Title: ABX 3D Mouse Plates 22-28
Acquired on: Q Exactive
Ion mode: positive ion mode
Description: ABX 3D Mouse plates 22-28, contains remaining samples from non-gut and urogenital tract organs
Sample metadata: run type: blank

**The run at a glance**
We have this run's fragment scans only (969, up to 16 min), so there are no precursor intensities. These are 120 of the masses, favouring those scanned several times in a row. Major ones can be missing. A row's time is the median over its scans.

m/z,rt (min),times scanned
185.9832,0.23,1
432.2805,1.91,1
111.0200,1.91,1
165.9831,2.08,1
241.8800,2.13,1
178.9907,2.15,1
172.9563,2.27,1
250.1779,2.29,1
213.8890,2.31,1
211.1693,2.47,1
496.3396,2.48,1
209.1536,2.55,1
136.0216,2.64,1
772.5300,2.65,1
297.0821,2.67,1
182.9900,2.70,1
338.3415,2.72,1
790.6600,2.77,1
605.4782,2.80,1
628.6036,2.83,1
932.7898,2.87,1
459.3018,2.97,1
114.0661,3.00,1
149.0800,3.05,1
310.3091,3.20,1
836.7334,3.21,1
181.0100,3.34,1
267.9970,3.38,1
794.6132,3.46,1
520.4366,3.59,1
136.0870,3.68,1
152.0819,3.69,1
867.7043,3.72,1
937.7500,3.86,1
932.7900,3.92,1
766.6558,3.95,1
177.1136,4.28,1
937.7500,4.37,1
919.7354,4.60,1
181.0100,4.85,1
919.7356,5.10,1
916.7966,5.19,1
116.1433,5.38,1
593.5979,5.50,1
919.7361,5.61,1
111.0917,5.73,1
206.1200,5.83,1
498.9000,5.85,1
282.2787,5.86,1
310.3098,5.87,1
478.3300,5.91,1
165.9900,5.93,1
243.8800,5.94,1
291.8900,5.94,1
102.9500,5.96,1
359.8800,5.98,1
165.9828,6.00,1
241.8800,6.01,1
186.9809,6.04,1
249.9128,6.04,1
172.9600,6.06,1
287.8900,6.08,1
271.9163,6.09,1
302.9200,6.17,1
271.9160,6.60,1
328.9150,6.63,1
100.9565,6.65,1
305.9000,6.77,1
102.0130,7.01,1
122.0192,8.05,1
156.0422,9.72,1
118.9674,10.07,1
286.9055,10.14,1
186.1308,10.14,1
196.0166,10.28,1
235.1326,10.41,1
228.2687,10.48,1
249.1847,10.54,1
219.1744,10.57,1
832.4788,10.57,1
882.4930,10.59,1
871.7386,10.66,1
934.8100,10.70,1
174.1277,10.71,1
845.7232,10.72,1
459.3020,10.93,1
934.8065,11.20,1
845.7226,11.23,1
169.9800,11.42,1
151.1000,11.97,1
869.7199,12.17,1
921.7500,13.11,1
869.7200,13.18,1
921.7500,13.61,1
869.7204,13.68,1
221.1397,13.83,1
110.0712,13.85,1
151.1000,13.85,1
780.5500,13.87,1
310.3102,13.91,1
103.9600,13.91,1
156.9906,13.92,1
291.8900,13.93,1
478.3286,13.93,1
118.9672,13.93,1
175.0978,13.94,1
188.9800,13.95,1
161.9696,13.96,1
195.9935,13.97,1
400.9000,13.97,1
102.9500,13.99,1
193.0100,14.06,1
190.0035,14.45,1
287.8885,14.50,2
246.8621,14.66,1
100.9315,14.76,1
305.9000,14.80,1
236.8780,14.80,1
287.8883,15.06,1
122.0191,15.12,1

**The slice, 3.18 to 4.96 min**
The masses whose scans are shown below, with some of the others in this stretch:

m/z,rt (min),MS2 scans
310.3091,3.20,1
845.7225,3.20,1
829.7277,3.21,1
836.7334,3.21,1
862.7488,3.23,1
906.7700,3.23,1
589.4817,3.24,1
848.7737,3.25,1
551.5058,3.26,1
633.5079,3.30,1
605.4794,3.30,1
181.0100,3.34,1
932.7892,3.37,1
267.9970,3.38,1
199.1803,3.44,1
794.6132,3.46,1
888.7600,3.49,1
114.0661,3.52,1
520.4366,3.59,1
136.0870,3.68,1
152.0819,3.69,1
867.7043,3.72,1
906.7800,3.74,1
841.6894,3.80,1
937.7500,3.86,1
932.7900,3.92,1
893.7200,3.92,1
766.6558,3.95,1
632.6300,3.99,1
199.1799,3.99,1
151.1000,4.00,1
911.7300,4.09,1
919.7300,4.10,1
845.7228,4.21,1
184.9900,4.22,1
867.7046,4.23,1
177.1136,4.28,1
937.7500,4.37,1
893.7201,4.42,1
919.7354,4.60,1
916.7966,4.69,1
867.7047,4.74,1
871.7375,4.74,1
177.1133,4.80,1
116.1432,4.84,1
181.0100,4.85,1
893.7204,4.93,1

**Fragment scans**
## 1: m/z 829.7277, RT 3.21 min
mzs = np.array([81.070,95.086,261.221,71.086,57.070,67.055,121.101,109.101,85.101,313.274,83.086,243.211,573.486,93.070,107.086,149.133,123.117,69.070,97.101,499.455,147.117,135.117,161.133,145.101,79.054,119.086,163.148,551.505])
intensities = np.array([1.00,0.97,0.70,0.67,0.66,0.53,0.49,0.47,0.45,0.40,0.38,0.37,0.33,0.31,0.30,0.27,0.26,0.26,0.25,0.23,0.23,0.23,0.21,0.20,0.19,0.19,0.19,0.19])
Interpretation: Ion C53H97O6+, likely [M+H]+ of C53H96O6; structure open. (p = 0.98). Likely class: Glycerolipids.
Peak assignments: 57.070: C4H9+; 67.055: C5H7+; 69.070: C5H9+; 71.086: C5H11+; 79.054: C6H7+; 81.070: C6H9+; 83.086: C6H11+; 85.101: C6H13+; 93.070: C7H9+; 95.086: C7H11+; 97.101: C7H13+; 107.086: C8H11+; 109.101: C8H13+; 119.086: C9H11+; 121.101: C9H13+; 123.117: C9H15+; 135.117: C10H15+; 145.101: C11H13+; 147.117: C11H15+; 149.133: C11H17+; 161.133: C12H17+; 163.148: C12H19+; 243.211: C18H27+; 261.221: C18H29O+; 313.274: C19H37O3+; 551.505: C35H67O4+; 573.486: C37H65O4+

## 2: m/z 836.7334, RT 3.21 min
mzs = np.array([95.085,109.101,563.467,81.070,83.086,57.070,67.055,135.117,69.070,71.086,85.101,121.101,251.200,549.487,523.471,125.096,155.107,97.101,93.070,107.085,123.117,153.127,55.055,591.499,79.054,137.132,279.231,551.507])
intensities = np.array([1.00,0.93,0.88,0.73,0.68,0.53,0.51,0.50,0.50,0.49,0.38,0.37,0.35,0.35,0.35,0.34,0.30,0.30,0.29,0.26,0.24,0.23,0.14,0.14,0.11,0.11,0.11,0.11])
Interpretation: Best ion formula, uncertain: C51H98NO7+.
Peak assignments: 55.055: C4H7+; 57.070: C4H9+; 67.055: C5H7+; 69.070: C5H9+; 71.086: C5H11+; 79.054: C6H7+; 81.070: C6H9+; 83.086: C6H11+; 85.101: C6H13+; 93.070: C7H9+; 95.085: C7H11+; 97.101: C7H13+; 107.085: C8H11+; 109.101: C8H13+; 121.101: C9H13+; 123.117: C9H15+; 125.096: C8H13O+; 135.117: C10H15+; 137.132: C10H17+; 153.127: C10H17O+; 155.107: C9H15O2+; 251.200: C16H27O2+; 279.231: C18H31O2+; 523.471: C33H63O4+; 549.487: C35H65O4+; 563.467: C35H63O5+; 591.499: C37H67O5+

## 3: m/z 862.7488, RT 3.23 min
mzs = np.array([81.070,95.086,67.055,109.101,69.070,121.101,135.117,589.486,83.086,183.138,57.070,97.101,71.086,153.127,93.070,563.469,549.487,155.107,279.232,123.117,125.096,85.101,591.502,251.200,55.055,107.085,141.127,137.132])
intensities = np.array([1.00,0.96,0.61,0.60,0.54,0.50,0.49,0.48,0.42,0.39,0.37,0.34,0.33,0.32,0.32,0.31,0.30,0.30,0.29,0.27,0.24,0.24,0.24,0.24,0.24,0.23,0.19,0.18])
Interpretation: Ion C53H100NO7+, likely [M+NH4]+ of C53H96O7; structure open. (p = 0.93). Likely class: Glycerolipids.
Peak assignments: 55.055: C4H7+; 57.070: C4H9+; 67.055: C5H7+; 69.070: C5H9+; 71.086: C5H11+; 81.070: C6H9+; 83.086: C6H11+; 85.101: C6H13+; 93.070: C7H9+; 95.086: C7H11+; 97.101: C7H13+; 107.085: C8H11+; 109.101: C8H13+; 121.101: C9H13+; 123.117: C9H15+; 125.096: C8H13O+; 135.117: C10H15+; 137.132: C10H17+; 141.127: C9H17O+; 153.127: C10H17O+; 155.107: C9H15O2+; 183.138: C11H19O2+; 251.200: C16H27O2+; 279.232: C18H31O2+; 549.487: C35H65O4+; 563.469: C35H63O5+; 589.486: C37H65O5+; 591.502: C37H67O5+

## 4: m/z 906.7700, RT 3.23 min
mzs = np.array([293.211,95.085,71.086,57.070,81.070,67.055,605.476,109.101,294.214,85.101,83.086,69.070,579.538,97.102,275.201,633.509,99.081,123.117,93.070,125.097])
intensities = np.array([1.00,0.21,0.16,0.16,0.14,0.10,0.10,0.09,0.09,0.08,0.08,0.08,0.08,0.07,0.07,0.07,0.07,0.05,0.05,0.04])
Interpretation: Best ion formula, uncertain: C55H104NO8+.
Peak assignments: 57.070: C4H9+; 67.055: C5H7+; 69.070: C5H9+; 71.086: C5H11+; 81.070: C6H9+; 83.086: C6H11+; 85.101: C6H13+; 93.070: C7H9+; 95.085: C7H11+; 97.102: C7H13+; 99.081: C6H11O+; 109.101: C8H13+; 123.117: C9H15+; 125.097: C8H13O+; 275.201: C18H27O2+; 293.211: C18H29O3+; 579.538: C37H71O4+; 605.476: C37H65O6+; 633.509: C39H69O6+

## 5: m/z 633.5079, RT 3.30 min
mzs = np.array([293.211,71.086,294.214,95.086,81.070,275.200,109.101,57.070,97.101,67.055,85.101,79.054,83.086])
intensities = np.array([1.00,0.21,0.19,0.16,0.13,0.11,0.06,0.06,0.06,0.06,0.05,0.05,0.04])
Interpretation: Small ions: 109.101 C8H13+, 97.101 C7H13+, 95.086 C7H11+, 81.070 C6H9+, 71.086 C5H11+, 67.055 C5H7+, 57.070 C4H9+. Ranked ion formulas (unconfirmed): C34H69N2O8+, score 0.11. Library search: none.

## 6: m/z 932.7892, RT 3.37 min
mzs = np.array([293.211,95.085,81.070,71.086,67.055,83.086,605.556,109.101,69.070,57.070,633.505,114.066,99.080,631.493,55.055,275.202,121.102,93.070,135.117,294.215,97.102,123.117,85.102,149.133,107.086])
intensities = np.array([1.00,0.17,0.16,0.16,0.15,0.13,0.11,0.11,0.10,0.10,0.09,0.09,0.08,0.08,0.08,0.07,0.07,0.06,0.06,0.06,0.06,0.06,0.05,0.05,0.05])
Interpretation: Best ion formula, uncertain: C57H106NO8+. (p = 0.78).
Peak assignments: 55.055: C4H7+; 57.070: C4H9+; 67.055: C5H7+; 69.070: C5H9+; 71.086: C5H11+; 81.070: C6H9+; 83.086: C6H11+; 85.102: C6H13+; 93.070: C7H9+; 95.085: C7H11+; 97.102: C7H13+; 99.080: C6H11O+; 107.086: C8H11+; 109.101: C8H13+; 121.102: C9H13+; 123.117: C9H15+; 135.117: C10H15+; 149.133: C11H17+; 275.202: C18H27O2+; 293.211: C18H29O3+; 631.493: C39H67O6+; 633.505: C39H69O6+

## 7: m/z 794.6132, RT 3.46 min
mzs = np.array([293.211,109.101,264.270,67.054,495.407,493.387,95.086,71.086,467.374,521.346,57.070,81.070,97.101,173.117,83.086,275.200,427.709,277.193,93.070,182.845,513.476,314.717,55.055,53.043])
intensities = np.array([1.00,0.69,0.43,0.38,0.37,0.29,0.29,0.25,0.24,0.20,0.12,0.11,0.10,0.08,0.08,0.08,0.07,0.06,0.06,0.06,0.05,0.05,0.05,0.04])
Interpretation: Small ions: 109.101 C8H13+, 97.101 C7H13+, 95.086 C7H11+, 93.070 C7H9+, 83.086 C6H11+, 81.070 C6H9+, 71.086 C5H11+, 67.054 C5H7+, 57.070 C4H9+. Formula: undetermined. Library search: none.

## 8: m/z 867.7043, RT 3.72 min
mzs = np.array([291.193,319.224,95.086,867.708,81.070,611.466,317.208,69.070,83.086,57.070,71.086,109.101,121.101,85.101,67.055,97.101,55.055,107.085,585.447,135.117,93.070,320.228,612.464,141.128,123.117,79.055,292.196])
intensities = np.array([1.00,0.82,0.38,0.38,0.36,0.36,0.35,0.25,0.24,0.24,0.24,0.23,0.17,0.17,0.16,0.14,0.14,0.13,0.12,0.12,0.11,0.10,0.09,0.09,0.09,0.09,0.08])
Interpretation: Ion C53H96NaO7+, likely [M+Na]+ of C53H96O7; structure open. (p = 0.92).
Peak assignments: 55.055: C4H7+; 57.070: C4H9+; 67.055: C5H7+; 69.070: C5H9+; 71.086: C5H11+; 79.055: C6H7+; 81.070: C6H9+; 83.086: C6H11+; 85.101: C6H13+; 93.070: C7H9+; 95.086: C7H11+; 97.101: C7H13+; 107.085: C8H11+; 109.101: C8H13+; 121.101: C9H13+; 123.117: C9H15+; 135.117: C10H15+; 141.128: C9H17O+; 291.193: C16H28NaO3+; 317.208: C18H30NaO3+; 319.224: C18H32NaO3+; 585.447: C35H62NaO5+; 611.466: C37H64NaO5+; 867.708: C53H96NaO7+ precursor

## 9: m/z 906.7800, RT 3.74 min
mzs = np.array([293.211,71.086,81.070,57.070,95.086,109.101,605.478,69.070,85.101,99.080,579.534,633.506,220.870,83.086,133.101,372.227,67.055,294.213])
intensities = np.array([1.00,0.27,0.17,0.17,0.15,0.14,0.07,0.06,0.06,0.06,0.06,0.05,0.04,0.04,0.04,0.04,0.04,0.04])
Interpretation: Best ion formula, uncertain: C55H104NO8+.
Peak assignments: 57.070: C4H9+; 67.055: C5H7+; 69.070: C5H9+; 71.086: C5H11+; 81.070: C6H9+; 83.086: C6H11+; 85.101: C6H13+; 95.086: C7H11+; 99.080: C6H11O+; 109.101: C8H13+; 133.101: C10H13+; 293.211: C18H29O3+; 579.534: C37H71O4+; 605.478: C37H65O6+; 633.506: C39H69O6+

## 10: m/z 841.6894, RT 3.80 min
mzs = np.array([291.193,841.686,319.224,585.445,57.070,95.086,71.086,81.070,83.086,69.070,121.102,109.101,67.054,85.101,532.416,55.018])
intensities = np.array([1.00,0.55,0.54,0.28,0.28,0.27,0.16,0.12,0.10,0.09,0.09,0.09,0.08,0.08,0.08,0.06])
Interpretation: Small ions: 121.102 C9H13+, 109.101 C8H13+, 95.086 C7H11+, 85.101 C6H13+, 83.086 C6H11+, 81.070 C6H9+, 71.086 C5H11+, 69.070 C5H9+, 67.054 C5H7+, 57.070 C4H9+, 55.018 C3H3O+. Formula: undetermined. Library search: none.

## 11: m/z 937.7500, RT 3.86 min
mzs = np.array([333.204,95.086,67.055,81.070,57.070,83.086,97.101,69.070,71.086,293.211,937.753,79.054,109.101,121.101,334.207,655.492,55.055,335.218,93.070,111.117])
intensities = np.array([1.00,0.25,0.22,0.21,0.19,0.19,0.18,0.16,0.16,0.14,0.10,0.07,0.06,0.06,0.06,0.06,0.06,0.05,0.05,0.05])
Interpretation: Best ion formula, uncertain: C57H102NaO8+.
Peak assignments: 55.055: C4H7+; 57.070: C4H9+; 67.055: C5H7+; 69.070: C5H9+; 71.086: C5H11+; 79.054: C6H7+; 81.070: C6H9+; 83.086: C6H11+; 93.070: C7H9+; 95.086: C7H11+; 97.101: C7H13+; 109.101: C8H13+; 111.117: C8H15+; 121.101: C9H13+; 293.211: C18H29O3+; 333.204: C18H30NaO4+; 335.218: C18H32NaO4+; 937.753: C57H102NaO8+ precursor

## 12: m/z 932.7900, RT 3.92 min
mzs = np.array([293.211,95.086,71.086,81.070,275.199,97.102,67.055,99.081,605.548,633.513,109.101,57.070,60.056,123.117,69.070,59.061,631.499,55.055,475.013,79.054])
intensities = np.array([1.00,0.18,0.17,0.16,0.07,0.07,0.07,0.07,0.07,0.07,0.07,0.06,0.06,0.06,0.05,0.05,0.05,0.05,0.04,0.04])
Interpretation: Best ion formula, uncertain: C57H106NO8+. (p = 0.78).
Peak assignments: 55.055: C4H7+; 57.070: C4H9+; 67.055: C5H7+; 69.070: C5H9+; 71.086: C5H11+; 79.054: C6H7+; 81.070: C6H9+; 95.086: C7H11+; 97.102: C7H13+; 99.081: C6H11O+; 109.101: C8H13+; 123.117: C9H15+; 275.199: C18H27O2+; 293.211: C18H29O3+; 605.548: C39H73O4+

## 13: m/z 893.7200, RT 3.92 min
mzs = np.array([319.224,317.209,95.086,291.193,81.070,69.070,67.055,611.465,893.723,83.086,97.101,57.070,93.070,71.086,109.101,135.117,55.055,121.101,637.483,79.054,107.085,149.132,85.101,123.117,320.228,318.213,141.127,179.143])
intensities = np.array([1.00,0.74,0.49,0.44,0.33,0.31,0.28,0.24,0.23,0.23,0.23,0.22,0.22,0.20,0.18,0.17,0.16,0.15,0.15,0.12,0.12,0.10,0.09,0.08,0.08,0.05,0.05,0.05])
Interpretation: Ion C55H98NaO7+, likely [M+Na]+ of C55H98O7; structure open. (p = 0.95). Likely class: Glycerolipids.
Peak assignments: 55.055: C4H7+; 57.070: C4H9+; 67.055: C5H7+; 69.070: C5H9+; 71.086: C5H11+; 79.054: C6H7+; 81.070: C6H9+; 83.086: C6H11+; 85.101: C6H13+; 93.070: C7H9+; 95.086: C7H11+; 97.101: C7H13+; 107.085: C8H11+; 109.101: C8H13+; 121.101: C9H13+; 123.117: C9H15+; 135.117: C10H15+; 141.127: C9H17O+; 149.132: C11H17+; 179.143: C12H19O+; 291.193: C16H28NaO3+; 317.209: C18H30NaO3+; 319.224: C18H32NaO3+; 637.483: C39H66NaO5+; 893.723: C55H98NaO7+ precursor

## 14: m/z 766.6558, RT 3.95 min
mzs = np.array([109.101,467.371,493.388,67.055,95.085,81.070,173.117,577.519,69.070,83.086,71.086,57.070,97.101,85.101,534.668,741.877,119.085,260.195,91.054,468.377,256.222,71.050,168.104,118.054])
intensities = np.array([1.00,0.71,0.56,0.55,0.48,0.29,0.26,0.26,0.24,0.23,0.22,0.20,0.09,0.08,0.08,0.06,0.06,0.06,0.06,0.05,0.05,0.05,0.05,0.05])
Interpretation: Best ion formula, uncertain: C46H88NO7+.
Peak assignments: 57.070: C4H9+; 67.055: C5H7+; 69.070: C5H9+; 71.050: C4H7O+; 71.086: C5H11+; 81.070: C6H9+; 83.086: C6H11+; 85.101: C6H13+; 91.054: C7H7+; 95.085: C7H11+; 97.101: C7H13+; 109.101: C8H13+; 119.085: C9H11+; 173.117: C9H17O3+; 467.371: C28H51O5+; 493.388: C30H53O5+; 577.519: C37H69O4+

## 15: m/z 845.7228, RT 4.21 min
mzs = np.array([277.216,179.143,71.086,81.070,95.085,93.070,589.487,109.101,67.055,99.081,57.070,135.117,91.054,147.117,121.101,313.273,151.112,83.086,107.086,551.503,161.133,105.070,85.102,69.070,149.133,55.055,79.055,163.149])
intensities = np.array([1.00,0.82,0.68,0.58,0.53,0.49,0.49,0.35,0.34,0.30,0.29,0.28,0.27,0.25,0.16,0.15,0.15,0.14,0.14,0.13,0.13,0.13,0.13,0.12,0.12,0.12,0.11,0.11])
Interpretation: Best ion formula, uncertain: C53H97O7+.
Peak assignments: 55.055: C4H7+; 57.070: C4H9+; 67.055: C5H7+; 69.070: C5H9+; 71.086: C5H11+; 79.055: C6H7+; 81.070: C6H9+; 83.086: C6H11+; 85.102: C6H13+; 91.054: C7H7+; 93.070: C7H9+; 95.085: C7H11+; 99.081: C6H11O+; 105.070: C8H9+; 107.086: C8H11+; 109.101: C8H13+; 121.101: C9H13+; 135.117: C10H15+; 147.117: C11H15+; 149.133: C11H17+; 151.112: C10H15O+; 161.133: C12H17+; 163.149: C12H19+; 179.143: C12H19O+; 277.216: C18H29O2+; 313.273: C19H37O3+; 551.503: C35H67O4+

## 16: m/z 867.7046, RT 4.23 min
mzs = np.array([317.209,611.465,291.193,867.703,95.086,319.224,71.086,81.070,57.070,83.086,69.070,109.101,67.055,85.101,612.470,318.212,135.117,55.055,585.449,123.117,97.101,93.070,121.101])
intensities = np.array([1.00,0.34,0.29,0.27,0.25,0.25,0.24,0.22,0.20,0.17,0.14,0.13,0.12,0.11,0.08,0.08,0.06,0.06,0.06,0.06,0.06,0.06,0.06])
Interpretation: Best ion formula, uncertain: C53H96NaO7+.
Peak assignments: 55.055: C4H7+; 57.070: C4H9+; 67.055: C5H7+; 69.070: C5H9+; 71.086: C5H11+; 81.070: C6H9+; 83.086: C6H11+; 85.101: C6H13+; 93.070: C7H9+; 95.086: C7H11+; 97.101: C7H13+; 109.101: C8H13+; 121.101: C9H13+; 123.117: C9H15+; 135.117: C10H15+; 291.193: C16H28NaO3+; 317.209: C18H30NaO3+; 319.224: C18H32NaO3+; 611.465: C37H64NaO5+; 867.703: C53H96NaO7+ precursor

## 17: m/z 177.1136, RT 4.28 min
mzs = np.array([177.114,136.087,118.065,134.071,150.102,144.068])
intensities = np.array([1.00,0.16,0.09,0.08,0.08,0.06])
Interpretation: The ion is C9H13N4+. (p = 0.98).
Peak assignments: 118.065: C8H8N+ (CH5N3 lost); 134.071: C7H8N3+ (C2H5N lost); 136.087: C7H10N3+ (C2H3N lost); 144.068: C9H8N2+•; 150.102: C8H12N3+ (HCN lost); 177.114: C9H13N4+ precursor

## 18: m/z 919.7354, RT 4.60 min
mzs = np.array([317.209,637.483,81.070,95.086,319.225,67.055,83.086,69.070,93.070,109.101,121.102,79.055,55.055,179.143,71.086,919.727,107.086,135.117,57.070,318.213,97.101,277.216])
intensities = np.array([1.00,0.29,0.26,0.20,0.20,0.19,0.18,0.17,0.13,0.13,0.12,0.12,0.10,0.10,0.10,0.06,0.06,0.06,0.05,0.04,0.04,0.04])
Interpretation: Best ion formula, uncertain: C57H100NaO7+.
Peak assignments: 55.055: C4H7+; 57.070: C4H9+; 67.055: C5H7+; 69.070: C5H9+; 71.086: C5H11+; 79.055: C6H7+; 81.070: C6H9+; 83.086: C6H11+; 93.070: C7H9+; 95.086: C7H11+; 97.101: C7H13+; 107.086: C8H11+; 109.101: C8H13+; 121.102: C9H13+; 135.117: C10H15+; 179.143: C12H19O+; 277.216: C18H29O2+; 317.209: C18H30NaO3+; 919.727: C57H100NaO7+ precursor

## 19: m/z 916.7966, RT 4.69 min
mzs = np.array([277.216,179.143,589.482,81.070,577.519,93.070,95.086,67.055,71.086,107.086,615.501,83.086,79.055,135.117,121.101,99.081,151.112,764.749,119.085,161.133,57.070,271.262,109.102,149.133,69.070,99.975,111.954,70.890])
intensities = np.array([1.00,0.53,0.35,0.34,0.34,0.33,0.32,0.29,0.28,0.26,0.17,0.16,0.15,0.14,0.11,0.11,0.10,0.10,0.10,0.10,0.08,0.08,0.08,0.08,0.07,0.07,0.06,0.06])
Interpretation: Ion C57H106NO7+, likely [M+NH4]+ of C57H102O7; structure open. (p = 0.94). Likely class: Glycerolipids.
Peak assignments: 57.070: C4H9+; 67.055: C5H7+; 69.070: C5H9+; 71.086: C5H11+; 79.055: C6H7+; 81.070: C6H9+; 83.086: C6H11+; 93.070: C7H9+; 95.086: C7H11+; 99.081: C6H11O+; 107.086: C8H11+; 109.102: C8H13+; 119.085: C9H11+; 121.101: C9H13+; 135.117: C10H15+; 149.133: C11H17+; 151.112: C10H15O+; 161.133: C12H17+; 179.143: C12H19O+; 271.262: C17H35O2+; 277.216: C18H29O2+; 577.519: C37H69O4+; 589.482: C37H65O5+; 615.501: C39H67O5+; 764.749: C49H98NO4+

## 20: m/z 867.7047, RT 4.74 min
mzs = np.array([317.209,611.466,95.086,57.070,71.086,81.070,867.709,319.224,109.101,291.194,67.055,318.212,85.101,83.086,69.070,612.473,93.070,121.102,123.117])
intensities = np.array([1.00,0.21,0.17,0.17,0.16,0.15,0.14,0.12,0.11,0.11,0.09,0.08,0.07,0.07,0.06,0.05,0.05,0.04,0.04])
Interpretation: Best ion formula, uncertain: C53H96NaO7+.
Peak assignments: 57.070: C4H9+; 67.055: C5H7+; 69.070: C5H9+; 71.086: C5H11+; 81.070: C6H9+; 83.086: C6H11+; 85.101: C6H13+; 93.070: C7H9+; 95.086: C7H11+; 109.101: C8H13+; 121.102: C9H13+; 123.117: C9H15+; 317.209: C18H30NaO3+; 319.224: C18H32NaO3+; 611.466: C37H64NaO5+; 867.709: C53H96NaO7+ precursor

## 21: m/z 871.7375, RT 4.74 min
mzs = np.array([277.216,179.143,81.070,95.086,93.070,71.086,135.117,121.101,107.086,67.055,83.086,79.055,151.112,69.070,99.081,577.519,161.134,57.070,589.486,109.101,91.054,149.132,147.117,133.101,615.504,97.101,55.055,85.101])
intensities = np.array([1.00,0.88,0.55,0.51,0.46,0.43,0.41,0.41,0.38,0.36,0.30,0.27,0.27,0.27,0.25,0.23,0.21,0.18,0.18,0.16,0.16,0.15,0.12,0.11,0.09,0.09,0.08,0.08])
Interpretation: Best ion formula, uncertain: C53H100NaO7+. This ion alone may not settle the call. (p = 0.50).
Peak assignments: 55.055: C4H7+; 57.070: C4H9+; 67.055: C5H7+; 69.070: C5H9+; 71.086: C5H11+; 79.055: C6H7+; 81.070: C6H9+; 83.086: C6H11+; 85.101: C6H13+; 91.054: C7H7+; 93.070: C7H9+; 95.086: C7H11+; 97.101: C7H13+; 99.081: C6H11O+; 107.086: C8H11+; 109.101: C8H13+; 121.101: C9H13+; 133.101: C10H13+; 135.117: C10H15+; 147.117: C11H15+; 149.132: C11H17+; 151.112: C10H15O+; 179.143: C12H19O+; 277.216: C18H29O2+; 589.486: C37H65O5+

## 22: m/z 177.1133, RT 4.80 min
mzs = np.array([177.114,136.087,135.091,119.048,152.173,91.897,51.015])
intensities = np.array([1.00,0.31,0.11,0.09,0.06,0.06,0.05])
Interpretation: Best ion formula, uncertain: C9H13N4+. (p = 0.78).
Peak assignments: 119.048: C6H5N3+•; 135.091: C8H11N2+ (CH2N2 lost); 136.087: C7H10N3+ (C2H3N lost); 177.114: C9H13N4+ precursor

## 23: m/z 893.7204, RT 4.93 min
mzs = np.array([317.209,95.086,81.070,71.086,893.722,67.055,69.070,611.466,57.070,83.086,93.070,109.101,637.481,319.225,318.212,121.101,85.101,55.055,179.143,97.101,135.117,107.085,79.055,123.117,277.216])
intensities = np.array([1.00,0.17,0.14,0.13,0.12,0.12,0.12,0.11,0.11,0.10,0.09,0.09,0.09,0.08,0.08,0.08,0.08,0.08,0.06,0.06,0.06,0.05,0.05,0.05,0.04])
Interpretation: Best ion formula, uncertain: C55H98NaO7+.
Peak assignments: 55.055: C4H7+; 57.070: C4H9+; 67.055: C5H7+; 69.070: C5H9+; 71.086: C5H11+; 79.055: C6H7+; 81.070: C6H9+; 83.086: C6H11+; 85.101: C6H13+; 93.070: C7H9+; 95.086: C7H11+; 97.101: C7H13+; 107.085: C8H11+; 109.101: C8H13+; 121.101: C9H13+; 123.117: C9H15+; 135.117: C10H15+; 179.143: C12H19O+; 277.216: C18H29O2+; 317.209: C18H30NaO3+; 319.225: C18H32NaO3+; 637.481: C39H66NaO5+; 893.722: C55H98NaO7+ precursor

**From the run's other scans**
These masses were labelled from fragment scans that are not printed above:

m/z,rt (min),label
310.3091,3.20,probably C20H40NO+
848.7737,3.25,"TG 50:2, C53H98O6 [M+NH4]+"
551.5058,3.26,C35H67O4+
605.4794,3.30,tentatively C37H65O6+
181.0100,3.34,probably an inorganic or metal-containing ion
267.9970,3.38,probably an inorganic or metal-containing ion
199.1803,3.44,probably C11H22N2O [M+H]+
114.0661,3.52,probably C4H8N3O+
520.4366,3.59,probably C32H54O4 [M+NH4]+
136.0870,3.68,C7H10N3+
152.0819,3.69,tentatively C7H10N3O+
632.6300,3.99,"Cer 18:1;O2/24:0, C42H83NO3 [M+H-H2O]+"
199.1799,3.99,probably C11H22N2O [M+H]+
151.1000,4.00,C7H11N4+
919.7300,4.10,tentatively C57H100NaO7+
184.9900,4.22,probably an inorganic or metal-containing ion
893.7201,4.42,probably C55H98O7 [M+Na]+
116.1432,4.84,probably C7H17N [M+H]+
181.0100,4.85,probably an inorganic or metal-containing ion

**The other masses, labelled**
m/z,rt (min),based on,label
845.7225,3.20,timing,probably [M+H]+ of the molecule that gives 862.7488 (C53H96O7)
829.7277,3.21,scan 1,probably C53H96O6 [M+H]+
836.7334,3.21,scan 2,tentatively C51H98NO7+
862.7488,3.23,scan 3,probably C53H96O7 [M+NH4]+
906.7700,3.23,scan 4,tentatively C55H104NO8+
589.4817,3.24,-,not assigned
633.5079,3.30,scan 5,not assigned
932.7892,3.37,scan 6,tentatively C57H106NO8+
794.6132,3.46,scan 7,not assigned
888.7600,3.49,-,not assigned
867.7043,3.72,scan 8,probably C53H96O7 [M+Na]+
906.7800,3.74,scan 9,tentatively C55H104NO8+
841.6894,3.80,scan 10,not assigned
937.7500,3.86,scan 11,tentatively C57H102NaO8+
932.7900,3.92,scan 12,tentatively C57H106NO8+
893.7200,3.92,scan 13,probably C55H98O7 [M+Na]+
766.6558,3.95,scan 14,tentatively C46H88NO7+
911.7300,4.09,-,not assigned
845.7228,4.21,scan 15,tentatively C53H97O7+
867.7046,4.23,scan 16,tentatively C53H96NaO7+
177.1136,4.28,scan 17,C9H13N4+
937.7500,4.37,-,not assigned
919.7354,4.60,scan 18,tentatively C57H100NaO7+
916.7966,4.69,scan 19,probably C57H102O7 [M+NH4]+
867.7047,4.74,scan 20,tentatively C53H96NaO7+
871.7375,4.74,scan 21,tentatively C53H100NaO7+
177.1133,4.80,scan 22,tentatively C9H13N4+
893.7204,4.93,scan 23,tentatively C55H98NaO7+

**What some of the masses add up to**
- At 3.23 min, 2 masses probably come from one molecule, C53H96O7: 862.7488 [M+NH4]+ and 845.7225 [M+H]+.